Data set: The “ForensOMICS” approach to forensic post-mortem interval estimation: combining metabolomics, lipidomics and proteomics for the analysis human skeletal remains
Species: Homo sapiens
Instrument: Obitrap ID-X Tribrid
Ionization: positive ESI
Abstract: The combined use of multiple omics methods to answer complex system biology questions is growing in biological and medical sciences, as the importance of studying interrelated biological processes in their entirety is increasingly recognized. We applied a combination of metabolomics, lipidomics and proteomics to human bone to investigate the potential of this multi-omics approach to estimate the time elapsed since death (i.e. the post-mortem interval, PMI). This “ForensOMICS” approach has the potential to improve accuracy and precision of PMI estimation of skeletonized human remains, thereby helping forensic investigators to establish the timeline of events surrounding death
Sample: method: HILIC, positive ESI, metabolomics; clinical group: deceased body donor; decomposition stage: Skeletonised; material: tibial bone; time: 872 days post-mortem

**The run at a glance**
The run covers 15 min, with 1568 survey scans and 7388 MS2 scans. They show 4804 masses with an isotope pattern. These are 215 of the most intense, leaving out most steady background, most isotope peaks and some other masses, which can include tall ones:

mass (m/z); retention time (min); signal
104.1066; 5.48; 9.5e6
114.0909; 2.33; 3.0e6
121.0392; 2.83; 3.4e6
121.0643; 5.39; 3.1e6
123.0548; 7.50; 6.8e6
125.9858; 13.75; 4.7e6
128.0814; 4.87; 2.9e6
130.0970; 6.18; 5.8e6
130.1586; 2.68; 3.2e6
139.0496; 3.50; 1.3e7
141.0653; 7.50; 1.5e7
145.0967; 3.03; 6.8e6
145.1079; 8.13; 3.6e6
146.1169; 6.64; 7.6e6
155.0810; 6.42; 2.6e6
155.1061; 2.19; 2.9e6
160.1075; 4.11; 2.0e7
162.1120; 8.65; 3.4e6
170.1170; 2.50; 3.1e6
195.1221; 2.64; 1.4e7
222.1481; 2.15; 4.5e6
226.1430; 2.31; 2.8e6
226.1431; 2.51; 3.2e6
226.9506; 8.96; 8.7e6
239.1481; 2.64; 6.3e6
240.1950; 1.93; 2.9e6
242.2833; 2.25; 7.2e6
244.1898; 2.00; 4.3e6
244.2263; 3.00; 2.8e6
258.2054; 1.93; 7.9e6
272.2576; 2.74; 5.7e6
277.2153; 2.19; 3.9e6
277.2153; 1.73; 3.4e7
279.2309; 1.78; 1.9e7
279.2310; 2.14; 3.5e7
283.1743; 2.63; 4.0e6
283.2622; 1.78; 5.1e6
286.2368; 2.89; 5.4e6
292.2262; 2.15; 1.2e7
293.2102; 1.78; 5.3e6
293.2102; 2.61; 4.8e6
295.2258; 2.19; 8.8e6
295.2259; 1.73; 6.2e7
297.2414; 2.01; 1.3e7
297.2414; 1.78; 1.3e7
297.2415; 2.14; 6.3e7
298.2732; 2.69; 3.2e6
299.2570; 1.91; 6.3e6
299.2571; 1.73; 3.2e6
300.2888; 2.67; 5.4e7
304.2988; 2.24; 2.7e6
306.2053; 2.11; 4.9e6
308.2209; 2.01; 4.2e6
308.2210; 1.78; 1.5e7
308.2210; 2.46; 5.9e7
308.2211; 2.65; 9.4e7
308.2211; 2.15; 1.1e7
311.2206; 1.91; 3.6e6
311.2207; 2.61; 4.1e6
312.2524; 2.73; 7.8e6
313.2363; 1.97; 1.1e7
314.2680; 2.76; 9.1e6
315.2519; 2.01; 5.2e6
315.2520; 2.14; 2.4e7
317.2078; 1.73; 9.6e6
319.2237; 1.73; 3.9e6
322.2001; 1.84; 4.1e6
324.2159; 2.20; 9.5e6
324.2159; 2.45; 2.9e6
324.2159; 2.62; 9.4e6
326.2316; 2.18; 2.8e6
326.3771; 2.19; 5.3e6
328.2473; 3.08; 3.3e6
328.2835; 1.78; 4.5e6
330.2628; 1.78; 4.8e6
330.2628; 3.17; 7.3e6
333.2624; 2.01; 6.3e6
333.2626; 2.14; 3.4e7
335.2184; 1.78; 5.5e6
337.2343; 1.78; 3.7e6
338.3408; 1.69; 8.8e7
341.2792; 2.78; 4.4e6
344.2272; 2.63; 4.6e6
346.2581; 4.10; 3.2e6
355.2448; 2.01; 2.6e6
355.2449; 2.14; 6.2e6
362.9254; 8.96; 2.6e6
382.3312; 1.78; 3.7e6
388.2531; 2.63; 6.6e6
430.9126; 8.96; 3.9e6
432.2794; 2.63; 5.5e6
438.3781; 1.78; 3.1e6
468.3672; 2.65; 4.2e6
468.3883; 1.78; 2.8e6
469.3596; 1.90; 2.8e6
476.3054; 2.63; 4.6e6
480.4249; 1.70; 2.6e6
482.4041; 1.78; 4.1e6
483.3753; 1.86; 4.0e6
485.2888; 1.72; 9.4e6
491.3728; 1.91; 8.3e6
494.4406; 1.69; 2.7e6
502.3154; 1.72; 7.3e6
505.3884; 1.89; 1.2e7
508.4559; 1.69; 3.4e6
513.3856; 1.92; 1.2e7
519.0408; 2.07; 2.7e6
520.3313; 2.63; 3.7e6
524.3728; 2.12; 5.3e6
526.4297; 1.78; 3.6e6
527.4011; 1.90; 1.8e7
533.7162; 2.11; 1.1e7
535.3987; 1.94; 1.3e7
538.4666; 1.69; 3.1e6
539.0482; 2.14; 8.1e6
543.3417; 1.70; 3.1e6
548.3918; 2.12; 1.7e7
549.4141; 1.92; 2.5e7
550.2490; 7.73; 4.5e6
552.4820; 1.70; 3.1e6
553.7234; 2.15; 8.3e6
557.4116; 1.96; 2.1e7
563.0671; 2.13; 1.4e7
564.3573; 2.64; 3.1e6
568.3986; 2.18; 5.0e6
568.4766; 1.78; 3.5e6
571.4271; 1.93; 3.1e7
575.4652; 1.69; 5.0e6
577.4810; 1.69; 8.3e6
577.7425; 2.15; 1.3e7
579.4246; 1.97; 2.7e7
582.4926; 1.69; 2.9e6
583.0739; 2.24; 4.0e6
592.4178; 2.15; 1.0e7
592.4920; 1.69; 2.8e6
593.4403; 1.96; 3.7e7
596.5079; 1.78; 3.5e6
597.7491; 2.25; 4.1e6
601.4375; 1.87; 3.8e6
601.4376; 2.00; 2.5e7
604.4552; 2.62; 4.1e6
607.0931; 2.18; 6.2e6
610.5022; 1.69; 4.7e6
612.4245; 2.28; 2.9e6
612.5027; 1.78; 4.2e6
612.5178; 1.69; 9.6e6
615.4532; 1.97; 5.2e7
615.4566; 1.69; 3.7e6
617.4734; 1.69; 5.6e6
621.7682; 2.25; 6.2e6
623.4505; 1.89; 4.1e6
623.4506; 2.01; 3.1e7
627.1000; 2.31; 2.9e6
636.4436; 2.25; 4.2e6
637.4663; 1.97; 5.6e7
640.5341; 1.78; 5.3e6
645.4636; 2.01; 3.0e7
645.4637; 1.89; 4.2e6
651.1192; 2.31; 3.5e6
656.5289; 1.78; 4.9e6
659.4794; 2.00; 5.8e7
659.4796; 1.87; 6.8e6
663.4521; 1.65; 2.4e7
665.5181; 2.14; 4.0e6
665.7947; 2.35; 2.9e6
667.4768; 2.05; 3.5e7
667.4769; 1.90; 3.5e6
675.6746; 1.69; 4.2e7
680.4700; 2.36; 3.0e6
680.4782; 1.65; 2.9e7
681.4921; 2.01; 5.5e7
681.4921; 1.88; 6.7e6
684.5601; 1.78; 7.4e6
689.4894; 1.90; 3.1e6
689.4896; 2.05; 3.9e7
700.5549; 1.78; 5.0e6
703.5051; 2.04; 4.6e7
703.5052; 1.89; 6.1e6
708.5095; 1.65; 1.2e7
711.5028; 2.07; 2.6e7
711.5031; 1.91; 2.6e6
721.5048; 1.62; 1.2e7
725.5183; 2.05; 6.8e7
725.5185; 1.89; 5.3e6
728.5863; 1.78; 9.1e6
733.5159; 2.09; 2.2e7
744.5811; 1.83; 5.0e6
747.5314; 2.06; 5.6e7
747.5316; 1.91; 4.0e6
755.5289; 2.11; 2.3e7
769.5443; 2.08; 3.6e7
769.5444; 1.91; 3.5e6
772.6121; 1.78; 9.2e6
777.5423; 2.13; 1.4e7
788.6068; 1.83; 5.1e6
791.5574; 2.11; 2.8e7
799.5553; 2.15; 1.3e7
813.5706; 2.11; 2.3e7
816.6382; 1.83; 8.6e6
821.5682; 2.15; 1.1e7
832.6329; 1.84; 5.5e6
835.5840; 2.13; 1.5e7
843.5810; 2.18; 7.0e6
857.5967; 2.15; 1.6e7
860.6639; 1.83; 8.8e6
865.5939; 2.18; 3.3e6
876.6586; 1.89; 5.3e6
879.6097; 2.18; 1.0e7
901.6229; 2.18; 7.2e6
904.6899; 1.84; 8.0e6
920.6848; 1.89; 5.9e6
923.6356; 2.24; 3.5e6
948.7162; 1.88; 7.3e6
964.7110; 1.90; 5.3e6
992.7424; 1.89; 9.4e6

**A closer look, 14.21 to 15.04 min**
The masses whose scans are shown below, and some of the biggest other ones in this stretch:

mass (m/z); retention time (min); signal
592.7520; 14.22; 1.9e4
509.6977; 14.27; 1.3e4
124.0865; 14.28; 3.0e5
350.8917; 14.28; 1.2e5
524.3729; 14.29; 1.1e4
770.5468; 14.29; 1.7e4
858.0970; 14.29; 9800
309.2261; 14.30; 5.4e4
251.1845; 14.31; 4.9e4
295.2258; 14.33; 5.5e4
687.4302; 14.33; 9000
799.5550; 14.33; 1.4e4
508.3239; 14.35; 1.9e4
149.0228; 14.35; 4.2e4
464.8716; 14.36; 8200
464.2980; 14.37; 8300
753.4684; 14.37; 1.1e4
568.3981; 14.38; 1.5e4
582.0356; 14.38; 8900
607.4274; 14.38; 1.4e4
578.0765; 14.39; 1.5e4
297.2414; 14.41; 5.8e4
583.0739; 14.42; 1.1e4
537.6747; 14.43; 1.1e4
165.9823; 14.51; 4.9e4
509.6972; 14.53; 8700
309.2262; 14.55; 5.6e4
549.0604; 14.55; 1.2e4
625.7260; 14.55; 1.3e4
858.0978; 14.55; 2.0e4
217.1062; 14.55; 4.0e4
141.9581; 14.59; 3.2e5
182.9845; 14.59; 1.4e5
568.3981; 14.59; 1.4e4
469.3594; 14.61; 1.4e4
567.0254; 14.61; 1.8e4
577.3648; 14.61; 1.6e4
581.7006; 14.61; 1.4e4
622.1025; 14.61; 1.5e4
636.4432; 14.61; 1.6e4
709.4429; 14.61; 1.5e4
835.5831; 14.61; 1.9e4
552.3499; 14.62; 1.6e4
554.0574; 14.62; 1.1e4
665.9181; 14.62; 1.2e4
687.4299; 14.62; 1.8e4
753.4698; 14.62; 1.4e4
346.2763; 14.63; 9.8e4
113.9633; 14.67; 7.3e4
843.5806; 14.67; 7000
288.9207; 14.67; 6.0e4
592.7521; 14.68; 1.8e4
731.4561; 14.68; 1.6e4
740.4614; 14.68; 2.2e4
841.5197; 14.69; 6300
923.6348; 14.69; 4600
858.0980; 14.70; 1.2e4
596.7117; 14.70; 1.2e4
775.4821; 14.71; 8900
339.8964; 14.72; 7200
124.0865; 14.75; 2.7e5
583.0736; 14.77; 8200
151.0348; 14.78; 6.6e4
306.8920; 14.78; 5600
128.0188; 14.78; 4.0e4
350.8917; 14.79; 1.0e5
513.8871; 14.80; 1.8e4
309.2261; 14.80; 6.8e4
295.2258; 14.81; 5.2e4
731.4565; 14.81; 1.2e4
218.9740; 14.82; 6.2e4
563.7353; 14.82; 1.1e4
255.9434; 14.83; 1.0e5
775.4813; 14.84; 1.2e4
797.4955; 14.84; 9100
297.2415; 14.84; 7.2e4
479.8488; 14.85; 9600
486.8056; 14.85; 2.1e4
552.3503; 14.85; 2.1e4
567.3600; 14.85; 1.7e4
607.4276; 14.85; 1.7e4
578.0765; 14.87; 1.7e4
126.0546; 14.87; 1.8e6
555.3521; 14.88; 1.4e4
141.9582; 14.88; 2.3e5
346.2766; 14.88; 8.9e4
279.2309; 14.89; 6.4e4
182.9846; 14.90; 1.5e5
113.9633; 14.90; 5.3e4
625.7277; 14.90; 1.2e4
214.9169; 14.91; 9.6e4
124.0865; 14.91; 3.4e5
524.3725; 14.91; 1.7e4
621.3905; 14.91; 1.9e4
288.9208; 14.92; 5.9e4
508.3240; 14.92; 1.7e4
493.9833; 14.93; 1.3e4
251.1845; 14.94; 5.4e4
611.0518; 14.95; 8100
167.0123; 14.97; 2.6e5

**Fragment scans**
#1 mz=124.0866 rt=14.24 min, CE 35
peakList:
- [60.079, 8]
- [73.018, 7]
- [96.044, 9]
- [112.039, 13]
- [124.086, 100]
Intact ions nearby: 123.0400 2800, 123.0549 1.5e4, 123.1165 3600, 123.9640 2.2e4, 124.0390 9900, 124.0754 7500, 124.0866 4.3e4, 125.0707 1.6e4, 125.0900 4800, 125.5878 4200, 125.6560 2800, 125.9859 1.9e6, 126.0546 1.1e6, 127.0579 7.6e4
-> Best ion formula, uncertain: C6H10N3+. This scan alone may not settle the call.

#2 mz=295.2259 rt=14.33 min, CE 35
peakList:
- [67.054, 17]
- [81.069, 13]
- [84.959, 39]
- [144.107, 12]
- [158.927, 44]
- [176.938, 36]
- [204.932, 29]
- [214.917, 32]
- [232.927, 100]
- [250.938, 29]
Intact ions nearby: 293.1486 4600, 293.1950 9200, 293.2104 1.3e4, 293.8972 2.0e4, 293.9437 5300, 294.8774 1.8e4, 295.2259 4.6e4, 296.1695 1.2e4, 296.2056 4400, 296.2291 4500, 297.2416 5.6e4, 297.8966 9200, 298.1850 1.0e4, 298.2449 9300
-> Composition C18H31O3+; not identified further. This scan alone may not settle the call. Some main peaks are unassigned, so the spectrum may be mixed.

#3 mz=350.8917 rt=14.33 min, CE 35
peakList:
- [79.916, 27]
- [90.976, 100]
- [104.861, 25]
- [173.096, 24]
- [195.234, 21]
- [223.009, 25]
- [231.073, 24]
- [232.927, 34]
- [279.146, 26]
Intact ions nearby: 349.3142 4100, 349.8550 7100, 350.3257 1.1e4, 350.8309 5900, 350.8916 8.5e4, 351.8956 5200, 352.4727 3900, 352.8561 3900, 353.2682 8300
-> Reads as inorganic or metal-containing ion. This scan alone may not settle the call. Estimated probability 0.78.

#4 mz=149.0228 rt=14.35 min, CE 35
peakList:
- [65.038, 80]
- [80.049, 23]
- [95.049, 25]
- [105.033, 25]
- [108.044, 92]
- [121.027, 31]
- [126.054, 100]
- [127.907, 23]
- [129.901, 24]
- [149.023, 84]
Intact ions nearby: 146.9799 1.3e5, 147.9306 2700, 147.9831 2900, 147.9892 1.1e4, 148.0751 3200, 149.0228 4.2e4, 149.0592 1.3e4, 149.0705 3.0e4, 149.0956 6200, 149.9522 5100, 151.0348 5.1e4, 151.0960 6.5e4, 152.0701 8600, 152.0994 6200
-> Best ion formula, uncertain: C8H5O3+. This scan alone may not settle the call. Some main peaks are unassigned, so the spectrum may be mixed. The spectrum may be mixed.

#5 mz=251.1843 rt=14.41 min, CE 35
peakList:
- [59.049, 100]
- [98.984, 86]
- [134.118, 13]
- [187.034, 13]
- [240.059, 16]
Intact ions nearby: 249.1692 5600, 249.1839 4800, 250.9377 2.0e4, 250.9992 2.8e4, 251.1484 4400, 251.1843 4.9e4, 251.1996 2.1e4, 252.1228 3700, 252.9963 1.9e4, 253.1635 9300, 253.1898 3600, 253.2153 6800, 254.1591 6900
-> Composition C12H27O5+; not identified further. This scan alone may not settle the call. Some main peaks are unassigned, so the spectrum may be mixed. The spectrum may be mixed.

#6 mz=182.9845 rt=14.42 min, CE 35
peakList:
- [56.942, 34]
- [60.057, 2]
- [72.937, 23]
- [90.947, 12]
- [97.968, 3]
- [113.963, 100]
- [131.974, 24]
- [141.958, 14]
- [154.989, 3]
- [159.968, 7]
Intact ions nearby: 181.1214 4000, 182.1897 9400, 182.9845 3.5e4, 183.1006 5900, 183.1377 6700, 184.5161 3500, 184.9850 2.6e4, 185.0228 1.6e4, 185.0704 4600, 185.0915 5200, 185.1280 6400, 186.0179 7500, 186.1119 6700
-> Reads as inorganic or metal-containing ion. Estimated probability 0.80.

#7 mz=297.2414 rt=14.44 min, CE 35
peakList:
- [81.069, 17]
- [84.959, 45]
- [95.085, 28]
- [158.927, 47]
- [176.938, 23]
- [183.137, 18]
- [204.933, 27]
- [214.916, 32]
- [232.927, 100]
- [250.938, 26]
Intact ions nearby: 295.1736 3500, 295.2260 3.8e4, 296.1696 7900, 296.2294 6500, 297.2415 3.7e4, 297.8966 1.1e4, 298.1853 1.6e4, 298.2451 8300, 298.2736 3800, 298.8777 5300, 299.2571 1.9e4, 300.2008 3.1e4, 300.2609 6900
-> Reads as inorganic or metal-containing ion. Estimated probability 0.80.

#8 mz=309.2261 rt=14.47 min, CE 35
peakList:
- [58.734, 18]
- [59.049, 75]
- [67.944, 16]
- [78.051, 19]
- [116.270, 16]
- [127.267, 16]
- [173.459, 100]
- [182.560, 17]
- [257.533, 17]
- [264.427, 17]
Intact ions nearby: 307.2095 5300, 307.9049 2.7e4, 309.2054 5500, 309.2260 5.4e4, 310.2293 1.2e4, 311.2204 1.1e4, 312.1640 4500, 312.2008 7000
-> Tentatively PPG (5), CC(O)COC(C)COC(C)COC(C)COC(C)CO (C15H32O6, [M+H]+). Some main peaks are unassigned, so the spectrum may be mixed.

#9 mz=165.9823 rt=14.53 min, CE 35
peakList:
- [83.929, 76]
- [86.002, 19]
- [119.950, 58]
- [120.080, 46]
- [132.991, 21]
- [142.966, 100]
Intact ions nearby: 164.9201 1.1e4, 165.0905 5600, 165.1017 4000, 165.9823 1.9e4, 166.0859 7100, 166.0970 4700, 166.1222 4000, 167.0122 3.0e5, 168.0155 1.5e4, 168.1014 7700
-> Reads as inorganic or metal-containing ion. Estimated probability 0.80.

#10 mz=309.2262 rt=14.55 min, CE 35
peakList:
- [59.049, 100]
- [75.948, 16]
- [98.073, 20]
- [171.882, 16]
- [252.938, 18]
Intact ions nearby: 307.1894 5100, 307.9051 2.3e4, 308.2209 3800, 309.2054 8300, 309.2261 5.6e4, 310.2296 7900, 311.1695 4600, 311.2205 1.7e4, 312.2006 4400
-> Tentatively PPG (5), CC(O)COC(C)COC(C)COC(C)COC(C)CO (C15H32O6, [M+H]+). Estimated probability 0.51.
Assigned peaks:
59.049 = C3H7O+
Candidates for C15H32O6 [M+H]+, with the chance of each:
PPG (5), CC(O)COC(C)COC(C)COC(C)COC(C)CO: 51%
other: 49%

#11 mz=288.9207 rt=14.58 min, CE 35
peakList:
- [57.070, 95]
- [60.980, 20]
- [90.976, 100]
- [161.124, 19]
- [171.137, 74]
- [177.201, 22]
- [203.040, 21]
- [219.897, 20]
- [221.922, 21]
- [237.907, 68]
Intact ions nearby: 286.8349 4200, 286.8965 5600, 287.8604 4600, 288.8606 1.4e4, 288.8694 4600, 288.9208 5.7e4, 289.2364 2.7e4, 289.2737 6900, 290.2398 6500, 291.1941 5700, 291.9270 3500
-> Formula: undetermined. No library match.

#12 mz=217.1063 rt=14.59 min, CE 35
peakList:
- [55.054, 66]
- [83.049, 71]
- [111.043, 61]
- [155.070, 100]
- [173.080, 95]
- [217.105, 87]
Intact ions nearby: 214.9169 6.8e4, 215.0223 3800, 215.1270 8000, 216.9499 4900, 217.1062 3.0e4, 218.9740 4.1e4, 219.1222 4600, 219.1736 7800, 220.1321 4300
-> Best ion formula, uncertain: C10H17O5+. Estimated probability 0.84.
Assigned peaks:
55.054 = C4H7+
83.049 = C5H7O+
111.043 = C6H7O2+
155.070 = C8H11O3+ loss of C2H6O2
173.080 = C8H13O4+ loss of C2H4O
217.105 = C10H17O5+ precursor
Candidates for C10H16O5 [M+H]+, with the chance of each:
Lactone G (AA-DEG), O=C1CCCCC(=O)OCCOCCO1: 30%
other: 70%

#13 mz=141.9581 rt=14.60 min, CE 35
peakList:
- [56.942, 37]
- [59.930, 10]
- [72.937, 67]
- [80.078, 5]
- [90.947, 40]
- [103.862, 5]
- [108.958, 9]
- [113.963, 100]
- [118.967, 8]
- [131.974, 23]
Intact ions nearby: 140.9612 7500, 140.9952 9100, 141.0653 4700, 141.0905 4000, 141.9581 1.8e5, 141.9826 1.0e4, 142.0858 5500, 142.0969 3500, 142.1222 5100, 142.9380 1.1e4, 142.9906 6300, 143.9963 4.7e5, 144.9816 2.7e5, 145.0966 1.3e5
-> Reads as inorganic or metal-containing ion. Estimated probability 0.80.

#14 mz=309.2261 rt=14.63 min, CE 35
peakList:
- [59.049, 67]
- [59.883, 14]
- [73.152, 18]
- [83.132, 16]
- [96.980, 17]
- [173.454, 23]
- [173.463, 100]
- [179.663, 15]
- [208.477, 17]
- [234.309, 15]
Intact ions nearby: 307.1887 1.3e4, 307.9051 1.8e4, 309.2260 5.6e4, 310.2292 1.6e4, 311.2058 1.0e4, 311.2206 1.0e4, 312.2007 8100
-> Composition C15H33O6+; not identified further. This scan alone may not settle the call. Some main peaks are unassigned, so the spectrum may be mixed.

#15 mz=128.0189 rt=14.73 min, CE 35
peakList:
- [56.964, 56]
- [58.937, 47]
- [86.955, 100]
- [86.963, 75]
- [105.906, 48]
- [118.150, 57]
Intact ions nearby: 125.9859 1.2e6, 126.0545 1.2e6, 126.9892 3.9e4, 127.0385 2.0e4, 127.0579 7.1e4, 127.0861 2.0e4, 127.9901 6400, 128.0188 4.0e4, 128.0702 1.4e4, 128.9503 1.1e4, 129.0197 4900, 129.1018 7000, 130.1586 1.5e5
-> Reads as inorganic or metal-containing ion. Estimated probability 0.65.

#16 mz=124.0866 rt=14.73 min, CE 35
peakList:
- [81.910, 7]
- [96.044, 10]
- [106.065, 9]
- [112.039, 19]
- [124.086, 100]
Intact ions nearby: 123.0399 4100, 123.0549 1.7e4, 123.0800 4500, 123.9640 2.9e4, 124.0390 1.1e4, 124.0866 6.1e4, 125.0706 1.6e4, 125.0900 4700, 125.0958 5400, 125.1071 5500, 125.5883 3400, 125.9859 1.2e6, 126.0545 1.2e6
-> Best ion formula, uncertain: C6H10N3+. This scan alone may not settle the call.

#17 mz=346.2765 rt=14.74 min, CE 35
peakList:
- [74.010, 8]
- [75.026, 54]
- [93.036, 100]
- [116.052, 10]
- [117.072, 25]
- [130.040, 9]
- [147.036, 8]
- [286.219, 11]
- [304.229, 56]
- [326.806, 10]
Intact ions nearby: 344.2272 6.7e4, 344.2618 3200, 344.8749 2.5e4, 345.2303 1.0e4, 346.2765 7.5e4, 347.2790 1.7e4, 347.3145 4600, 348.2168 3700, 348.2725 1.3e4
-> Mass differences fit C3H6 to 304.229. Candidate ion formulas, none certain: C19H40NO2S+, score 0.40. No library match.

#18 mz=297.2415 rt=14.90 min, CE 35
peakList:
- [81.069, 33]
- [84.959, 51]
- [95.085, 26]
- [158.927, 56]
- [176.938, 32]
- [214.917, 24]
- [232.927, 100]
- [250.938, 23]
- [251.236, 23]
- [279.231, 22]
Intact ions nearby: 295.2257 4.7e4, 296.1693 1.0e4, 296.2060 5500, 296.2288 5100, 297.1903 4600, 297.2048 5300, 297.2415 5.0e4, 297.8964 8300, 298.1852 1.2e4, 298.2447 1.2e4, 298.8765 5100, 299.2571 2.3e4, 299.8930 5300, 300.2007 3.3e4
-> Reads as inorganic or metal-containing ion. Estimated probability 0.80.

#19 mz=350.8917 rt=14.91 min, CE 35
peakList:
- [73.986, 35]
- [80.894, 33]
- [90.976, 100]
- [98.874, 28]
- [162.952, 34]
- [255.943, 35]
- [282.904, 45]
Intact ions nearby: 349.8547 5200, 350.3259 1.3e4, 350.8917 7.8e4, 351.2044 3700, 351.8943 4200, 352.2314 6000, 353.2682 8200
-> Reads as inorganic or metal-containing ion. Estimated probability 0.65.

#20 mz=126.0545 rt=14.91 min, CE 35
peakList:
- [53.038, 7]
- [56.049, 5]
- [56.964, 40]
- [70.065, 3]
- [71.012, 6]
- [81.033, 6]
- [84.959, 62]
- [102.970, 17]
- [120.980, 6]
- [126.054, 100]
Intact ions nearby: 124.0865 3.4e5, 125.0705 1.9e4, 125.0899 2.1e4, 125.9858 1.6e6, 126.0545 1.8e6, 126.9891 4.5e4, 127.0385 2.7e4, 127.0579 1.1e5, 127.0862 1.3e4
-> Composition C6H8NO2+; not identified further. Some main peaks are unassigned, so the spectrum may be mixed.

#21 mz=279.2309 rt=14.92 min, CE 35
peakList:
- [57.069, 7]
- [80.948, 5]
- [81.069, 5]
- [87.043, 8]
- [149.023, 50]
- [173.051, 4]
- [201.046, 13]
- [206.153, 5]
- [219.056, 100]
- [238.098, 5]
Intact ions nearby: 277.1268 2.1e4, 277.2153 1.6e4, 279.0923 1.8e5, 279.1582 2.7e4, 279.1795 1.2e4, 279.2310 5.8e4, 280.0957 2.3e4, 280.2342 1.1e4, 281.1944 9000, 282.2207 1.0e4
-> Composition C18H31O2+; not identified further. This scan alone may not settle the call. The spectrum may be mixed.

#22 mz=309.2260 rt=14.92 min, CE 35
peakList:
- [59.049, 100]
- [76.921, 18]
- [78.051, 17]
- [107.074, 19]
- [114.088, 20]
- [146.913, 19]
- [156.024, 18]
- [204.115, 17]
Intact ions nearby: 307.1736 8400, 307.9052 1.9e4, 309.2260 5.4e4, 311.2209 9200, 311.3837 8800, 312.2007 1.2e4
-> Tentatively PPG (5), CC(O)COC(C)COC(C)COC(C)COC(C)CO (C15H32O6, [M+H]+).

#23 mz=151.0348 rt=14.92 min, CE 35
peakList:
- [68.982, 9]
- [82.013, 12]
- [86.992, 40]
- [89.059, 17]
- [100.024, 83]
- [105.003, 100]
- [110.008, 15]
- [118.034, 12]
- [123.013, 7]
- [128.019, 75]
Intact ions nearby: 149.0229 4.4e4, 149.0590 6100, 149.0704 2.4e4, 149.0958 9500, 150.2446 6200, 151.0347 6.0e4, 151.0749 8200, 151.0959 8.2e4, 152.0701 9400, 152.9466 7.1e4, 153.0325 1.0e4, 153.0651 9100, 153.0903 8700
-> Likely magnesium adduct ion: MgC5H7N2O2+. Estimated probability 0.79. The spectrum may be mixed.

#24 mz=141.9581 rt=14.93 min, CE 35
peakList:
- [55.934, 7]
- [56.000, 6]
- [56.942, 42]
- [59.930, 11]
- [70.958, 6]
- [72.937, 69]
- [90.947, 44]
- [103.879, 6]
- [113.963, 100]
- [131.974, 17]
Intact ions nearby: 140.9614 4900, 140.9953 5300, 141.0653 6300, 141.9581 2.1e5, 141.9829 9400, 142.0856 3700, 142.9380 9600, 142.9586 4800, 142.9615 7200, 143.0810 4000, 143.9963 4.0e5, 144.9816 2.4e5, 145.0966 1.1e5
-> Reads as inorganic or metal-containing ion. Estimated probability 0.80.

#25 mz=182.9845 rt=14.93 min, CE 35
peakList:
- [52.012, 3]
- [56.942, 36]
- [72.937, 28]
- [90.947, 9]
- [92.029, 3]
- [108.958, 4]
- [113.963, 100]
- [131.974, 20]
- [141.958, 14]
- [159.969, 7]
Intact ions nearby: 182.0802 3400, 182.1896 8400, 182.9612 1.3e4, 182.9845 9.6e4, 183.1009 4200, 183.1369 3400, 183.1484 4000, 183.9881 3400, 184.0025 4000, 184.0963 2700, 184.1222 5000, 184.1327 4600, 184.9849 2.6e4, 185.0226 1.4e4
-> Reads as inorganic or metal-containing ion. Estimated probability 0.80.

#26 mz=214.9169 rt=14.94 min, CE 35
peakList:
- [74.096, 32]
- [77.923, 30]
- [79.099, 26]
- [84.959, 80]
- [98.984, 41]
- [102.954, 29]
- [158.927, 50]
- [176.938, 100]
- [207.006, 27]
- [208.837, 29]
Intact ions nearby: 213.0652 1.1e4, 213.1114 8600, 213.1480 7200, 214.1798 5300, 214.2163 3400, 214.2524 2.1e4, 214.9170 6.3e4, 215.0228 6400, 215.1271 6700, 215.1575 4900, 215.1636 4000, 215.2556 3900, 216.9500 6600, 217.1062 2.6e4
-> Reads as inorganic or metal-containing ion. Estimated probability 0.65.

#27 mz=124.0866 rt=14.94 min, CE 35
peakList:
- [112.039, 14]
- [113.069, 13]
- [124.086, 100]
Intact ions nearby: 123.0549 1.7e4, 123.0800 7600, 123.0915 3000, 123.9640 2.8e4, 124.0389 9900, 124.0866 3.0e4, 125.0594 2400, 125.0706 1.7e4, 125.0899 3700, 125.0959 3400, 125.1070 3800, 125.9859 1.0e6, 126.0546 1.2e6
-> Composition C6H10N3+; not identified further. This scan alone may not settle the call. The spectrum may be mixed.

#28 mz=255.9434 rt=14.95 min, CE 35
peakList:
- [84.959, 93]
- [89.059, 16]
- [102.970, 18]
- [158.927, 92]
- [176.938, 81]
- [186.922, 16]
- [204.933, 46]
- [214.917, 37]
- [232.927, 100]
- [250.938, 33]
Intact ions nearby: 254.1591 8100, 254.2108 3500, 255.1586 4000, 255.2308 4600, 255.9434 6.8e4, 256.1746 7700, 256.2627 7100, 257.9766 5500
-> Reads as inorganic or metal-containing ion. Estimated probability 0.80.

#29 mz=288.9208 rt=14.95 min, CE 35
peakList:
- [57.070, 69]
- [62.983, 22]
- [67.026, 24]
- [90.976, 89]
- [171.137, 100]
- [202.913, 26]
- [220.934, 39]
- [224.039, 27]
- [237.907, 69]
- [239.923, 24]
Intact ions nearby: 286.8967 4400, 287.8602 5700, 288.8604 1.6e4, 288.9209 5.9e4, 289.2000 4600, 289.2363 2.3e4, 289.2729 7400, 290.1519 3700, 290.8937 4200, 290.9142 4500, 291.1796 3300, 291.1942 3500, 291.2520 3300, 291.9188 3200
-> Formula: undetermined. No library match.

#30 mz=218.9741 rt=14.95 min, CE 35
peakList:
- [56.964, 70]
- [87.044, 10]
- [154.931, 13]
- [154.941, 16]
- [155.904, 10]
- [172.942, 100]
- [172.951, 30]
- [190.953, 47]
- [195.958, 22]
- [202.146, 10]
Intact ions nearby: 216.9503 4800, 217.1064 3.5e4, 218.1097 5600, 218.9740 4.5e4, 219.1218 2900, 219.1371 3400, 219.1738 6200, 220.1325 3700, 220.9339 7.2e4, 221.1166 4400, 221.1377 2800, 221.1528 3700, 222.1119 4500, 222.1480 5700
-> Reads as inorganic or metal-containing ion. Estimated probability 0.80.

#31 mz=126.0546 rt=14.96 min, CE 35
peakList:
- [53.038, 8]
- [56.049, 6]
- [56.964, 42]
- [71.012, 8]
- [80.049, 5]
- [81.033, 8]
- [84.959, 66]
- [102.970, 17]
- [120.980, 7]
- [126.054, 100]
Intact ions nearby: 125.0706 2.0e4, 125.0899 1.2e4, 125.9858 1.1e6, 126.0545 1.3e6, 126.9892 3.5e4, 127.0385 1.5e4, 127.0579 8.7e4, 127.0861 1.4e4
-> Composition C6H8NO2+; not identified further. Some main peaks are unassigned, so the spectrum may be mixed.

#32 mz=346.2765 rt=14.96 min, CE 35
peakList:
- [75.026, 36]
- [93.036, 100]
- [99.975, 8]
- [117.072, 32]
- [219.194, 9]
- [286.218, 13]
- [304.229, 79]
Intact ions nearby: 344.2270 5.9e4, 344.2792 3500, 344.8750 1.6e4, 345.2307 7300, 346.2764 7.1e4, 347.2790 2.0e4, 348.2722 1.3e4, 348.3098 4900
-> Mass differences fit C3H6 to 304.229. Candidate ion formulas, none certain: C19H40NO2S+, score 0.39. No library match.

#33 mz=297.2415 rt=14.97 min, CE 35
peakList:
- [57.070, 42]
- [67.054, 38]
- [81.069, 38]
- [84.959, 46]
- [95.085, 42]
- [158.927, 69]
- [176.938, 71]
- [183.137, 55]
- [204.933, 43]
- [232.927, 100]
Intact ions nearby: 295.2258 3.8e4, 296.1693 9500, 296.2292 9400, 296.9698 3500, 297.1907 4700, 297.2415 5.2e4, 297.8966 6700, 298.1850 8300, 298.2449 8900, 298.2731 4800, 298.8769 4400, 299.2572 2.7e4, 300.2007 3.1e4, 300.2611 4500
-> Reads as inorganic or metal-containing ion. Estimated probability 0.80.

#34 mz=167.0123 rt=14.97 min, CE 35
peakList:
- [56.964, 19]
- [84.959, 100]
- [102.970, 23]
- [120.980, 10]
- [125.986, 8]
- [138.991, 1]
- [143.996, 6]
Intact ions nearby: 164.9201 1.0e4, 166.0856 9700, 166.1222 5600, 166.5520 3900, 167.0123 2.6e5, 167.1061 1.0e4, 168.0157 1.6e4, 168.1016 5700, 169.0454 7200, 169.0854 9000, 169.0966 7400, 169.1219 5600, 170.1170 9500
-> Reads as inorganic or metal-containing ion. Estimated probability 0.80.

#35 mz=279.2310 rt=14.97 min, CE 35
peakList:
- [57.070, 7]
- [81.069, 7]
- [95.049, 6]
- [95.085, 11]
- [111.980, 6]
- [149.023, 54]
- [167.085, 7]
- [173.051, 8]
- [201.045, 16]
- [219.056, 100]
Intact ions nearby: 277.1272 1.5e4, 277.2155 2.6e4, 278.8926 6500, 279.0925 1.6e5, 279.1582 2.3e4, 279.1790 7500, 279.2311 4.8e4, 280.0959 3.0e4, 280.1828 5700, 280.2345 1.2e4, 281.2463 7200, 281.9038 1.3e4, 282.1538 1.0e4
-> Composition C18H31O2+; not identified further. This scan alone may not settle the call. The spectrum may be mixed.

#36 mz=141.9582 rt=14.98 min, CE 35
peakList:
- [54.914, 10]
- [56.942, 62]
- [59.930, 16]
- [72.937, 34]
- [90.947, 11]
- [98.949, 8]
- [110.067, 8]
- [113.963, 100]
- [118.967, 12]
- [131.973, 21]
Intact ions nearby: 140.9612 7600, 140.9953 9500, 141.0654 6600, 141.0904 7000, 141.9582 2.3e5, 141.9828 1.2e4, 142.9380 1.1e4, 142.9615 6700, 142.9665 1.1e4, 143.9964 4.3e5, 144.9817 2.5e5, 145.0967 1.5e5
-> Reads as inorganic or metal-containing ion. Estimated probability 0.80.

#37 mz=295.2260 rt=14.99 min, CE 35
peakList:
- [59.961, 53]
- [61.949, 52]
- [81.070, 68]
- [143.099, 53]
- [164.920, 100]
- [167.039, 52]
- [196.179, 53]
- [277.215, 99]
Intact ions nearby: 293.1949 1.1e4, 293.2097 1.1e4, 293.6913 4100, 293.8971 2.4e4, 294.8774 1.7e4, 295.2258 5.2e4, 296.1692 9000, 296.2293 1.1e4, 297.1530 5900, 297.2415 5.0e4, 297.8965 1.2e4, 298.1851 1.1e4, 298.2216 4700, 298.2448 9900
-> Best ion formula, uncertain: C18H31O3+. Some main peaks are unassigned, so the spectrum may be mixed.

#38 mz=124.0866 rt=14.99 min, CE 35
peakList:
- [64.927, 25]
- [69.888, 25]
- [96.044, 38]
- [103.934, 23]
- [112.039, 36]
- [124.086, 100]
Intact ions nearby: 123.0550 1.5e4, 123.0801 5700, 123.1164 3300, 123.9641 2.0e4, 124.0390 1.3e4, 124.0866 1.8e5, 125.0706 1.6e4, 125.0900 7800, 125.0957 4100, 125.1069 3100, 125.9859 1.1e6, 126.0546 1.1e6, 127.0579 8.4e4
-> Best ion formula, uncertain: C6H10N3+.

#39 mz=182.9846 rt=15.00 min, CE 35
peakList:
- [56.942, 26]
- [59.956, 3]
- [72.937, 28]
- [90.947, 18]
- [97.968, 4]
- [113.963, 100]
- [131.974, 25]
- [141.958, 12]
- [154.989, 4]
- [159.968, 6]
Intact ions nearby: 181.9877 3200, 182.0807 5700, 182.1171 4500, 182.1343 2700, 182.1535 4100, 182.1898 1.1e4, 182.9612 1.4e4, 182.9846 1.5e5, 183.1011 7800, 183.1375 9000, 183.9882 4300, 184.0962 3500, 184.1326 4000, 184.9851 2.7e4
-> Reads as inorganic or metal-containing ion. Estimated probability 0.80.

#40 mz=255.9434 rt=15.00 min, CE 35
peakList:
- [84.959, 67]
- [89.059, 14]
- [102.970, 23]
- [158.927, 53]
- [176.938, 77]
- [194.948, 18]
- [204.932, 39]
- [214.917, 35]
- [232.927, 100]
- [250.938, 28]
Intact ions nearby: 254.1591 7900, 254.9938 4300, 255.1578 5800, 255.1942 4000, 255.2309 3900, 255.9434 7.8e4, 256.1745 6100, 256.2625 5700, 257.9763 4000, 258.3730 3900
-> Reads as inorganic or metal-containing ion. Estimated probability 0.80.

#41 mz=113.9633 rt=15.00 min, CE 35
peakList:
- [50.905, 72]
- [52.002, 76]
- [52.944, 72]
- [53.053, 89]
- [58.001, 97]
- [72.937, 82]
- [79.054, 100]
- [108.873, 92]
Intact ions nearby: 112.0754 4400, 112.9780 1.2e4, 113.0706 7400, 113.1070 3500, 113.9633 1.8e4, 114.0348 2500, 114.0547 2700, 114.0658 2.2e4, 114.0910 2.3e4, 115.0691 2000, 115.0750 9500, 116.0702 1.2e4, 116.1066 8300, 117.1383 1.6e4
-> Likely iron adduct ion: FeC2H4NO+. This scan alone may not settle the call. Estimated probability 0.95. The spectrum may be mixed.

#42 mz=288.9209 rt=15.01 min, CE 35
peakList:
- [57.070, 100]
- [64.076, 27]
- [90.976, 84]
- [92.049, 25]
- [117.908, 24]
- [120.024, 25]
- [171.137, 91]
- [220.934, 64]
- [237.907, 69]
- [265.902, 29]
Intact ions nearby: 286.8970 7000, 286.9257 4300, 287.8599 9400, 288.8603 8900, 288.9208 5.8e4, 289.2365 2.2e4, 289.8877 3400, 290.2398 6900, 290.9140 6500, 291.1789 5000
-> Formula: undetermined. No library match.

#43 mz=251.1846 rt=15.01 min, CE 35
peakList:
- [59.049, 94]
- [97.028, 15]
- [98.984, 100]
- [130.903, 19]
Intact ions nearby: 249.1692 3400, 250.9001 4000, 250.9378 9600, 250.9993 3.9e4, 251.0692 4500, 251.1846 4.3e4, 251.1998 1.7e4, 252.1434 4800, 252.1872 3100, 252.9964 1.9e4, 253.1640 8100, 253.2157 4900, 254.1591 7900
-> Composition C12H27O5+; not identified further. This scan alone may not settle the call. The spectrum may be mixed.

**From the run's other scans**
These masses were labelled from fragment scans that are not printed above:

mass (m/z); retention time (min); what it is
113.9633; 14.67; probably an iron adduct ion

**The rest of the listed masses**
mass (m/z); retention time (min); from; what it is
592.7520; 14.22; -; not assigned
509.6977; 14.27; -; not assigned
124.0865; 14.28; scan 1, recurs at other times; tentatively C6H10N3+ (perhaps background, or a peak's tail)
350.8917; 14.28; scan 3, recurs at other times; probably an inorganic or metal-containing ion (perhaps background, or a peak's tail)
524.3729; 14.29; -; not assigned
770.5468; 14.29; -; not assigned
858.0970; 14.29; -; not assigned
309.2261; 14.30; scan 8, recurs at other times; tentatively PPG (5), C15H32O6 [M+H]+ (the spectrum may be mixed), usually a lab contaminant (perhaps background, or a peak's tail)
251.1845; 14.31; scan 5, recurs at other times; probably C12H27O5+ (the spectrum may be mixed) (perhaps background, or a peak's tail)
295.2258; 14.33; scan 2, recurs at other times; probably C18H31O3+ (the spectrum may be mixed) (perhaps background, or a peak's tail)
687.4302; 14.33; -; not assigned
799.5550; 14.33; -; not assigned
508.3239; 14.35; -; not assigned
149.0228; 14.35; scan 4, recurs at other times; tentatively C8H5O3+ (the spectrum may be mixed) (perhaps background, or a peak's tail)
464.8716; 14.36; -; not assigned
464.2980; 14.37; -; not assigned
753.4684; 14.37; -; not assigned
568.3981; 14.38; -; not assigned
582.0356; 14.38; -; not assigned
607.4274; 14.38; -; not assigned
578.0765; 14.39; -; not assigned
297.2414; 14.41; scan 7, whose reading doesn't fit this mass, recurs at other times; not assigned (perhaps background, or a peak's tail)
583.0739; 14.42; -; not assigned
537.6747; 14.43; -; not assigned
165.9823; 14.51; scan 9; probably an inorganic or metal-containing ion
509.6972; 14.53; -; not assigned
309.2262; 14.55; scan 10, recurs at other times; tentatively PPG (5), C15H32O6 [M+H]+, usually a lab contaminant (perhaps background, or a peak's tail)
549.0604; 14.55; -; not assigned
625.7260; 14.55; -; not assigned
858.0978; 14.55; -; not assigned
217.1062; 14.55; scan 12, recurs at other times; tentatively C10H17O5+ (perhaps background, or a peak's tail)
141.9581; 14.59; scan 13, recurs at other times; probably an inorganic or metal-containing ion (perhaps background, or a peak's tail)
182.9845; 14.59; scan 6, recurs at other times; probably an inorganic or metal-containing ion (perhaps background, or a peak's tail)
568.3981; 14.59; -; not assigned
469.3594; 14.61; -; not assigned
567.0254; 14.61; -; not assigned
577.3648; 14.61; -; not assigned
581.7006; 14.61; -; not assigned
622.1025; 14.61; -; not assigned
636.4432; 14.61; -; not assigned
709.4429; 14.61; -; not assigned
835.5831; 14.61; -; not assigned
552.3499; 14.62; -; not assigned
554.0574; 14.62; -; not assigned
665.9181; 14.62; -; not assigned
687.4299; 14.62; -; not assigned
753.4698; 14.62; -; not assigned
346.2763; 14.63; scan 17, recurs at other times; not assigned (perhaps background, or a peak's tail)
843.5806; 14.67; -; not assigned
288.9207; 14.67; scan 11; not assigned
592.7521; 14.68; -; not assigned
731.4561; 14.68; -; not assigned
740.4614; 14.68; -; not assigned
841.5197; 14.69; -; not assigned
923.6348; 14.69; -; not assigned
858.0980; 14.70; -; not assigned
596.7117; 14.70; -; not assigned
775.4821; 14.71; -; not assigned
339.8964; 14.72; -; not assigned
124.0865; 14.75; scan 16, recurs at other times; tentatively C6H10N3+ (perhaps background, or a peak's tail)
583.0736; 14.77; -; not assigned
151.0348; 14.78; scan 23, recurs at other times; probably a magnesium adduct ion (perhaps background, or a peak's tail)
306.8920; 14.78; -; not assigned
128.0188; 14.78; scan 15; probably an inorganic or metal-containing ion
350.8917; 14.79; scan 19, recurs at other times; probably an inorganic or metal-containing ion (perhaps background, or a peak's tail)
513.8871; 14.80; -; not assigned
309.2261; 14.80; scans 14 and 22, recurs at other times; tentatively PPG (5), C15H32O6 [M+H]+, usually a lab contaminant (perhaps background, or a peak's tail)
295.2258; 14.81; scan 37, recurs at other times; tentatively C18H31O3+ (the spectrum may be mixed) (perhaps background, or a peak's tail)
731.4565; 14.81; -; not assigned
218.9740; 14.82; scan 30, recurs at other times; probably an inorganic or metal-containing ion (perhaps background, or a peak's tail)
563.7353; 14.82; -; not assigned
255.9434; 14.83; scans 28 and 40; probably an inorganic or metal-containing ion
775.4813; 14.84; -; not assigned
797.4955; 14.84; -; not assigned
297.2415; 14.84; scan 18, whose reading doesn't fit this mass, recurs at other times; not assigned (perhaps background, or a peak's tail)
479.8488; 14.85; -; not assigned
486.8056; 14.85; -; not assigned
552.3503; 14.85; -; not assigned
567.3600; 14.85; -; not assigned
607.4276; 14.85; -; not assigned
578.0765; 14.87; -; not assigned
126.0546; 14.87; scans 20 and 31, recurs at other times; probably C6H8NO2+ (the spectrum may be mixed) (perhaps background, or a peak's tail)
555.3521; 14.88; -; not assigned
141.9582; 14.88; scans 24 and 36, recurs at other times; probably an inorganic or metal-containing ion (perhaps background, or a peak's tail)
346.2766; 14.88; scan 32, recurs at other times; not assigned (perhaps background, or a peak's tail)
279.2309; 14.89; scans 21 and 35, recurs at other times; probably C18H31O2+ (the spectrum may be mixed) (perhaps background, or a peak's tail)
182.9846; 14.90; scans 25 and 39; probably an inorganic or metal-containing ion
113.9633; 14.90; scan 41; probably an iron adduct ion
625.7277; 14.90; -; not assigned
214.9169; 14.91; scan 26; probably an inorganic or metal-containing ion
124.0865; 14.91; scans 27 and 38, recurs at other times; probably C6H10N3+ (the spectrum may be mixed) (perhaps background, or a peak's tail)
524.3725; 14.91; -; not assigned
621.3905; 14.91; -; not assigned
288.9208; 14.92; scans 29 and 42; not assigned
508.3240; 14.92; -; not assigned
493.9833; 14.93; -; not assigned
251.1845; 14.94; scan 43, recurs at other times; probably C12H27O5+ (the spectrum may be mixed) (perhaps background, or a peak's tail)
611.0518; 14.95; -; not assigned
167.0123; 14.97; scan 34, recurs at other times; probably an inorganic or metal-containing ion (perhaps background, or a peak's tail)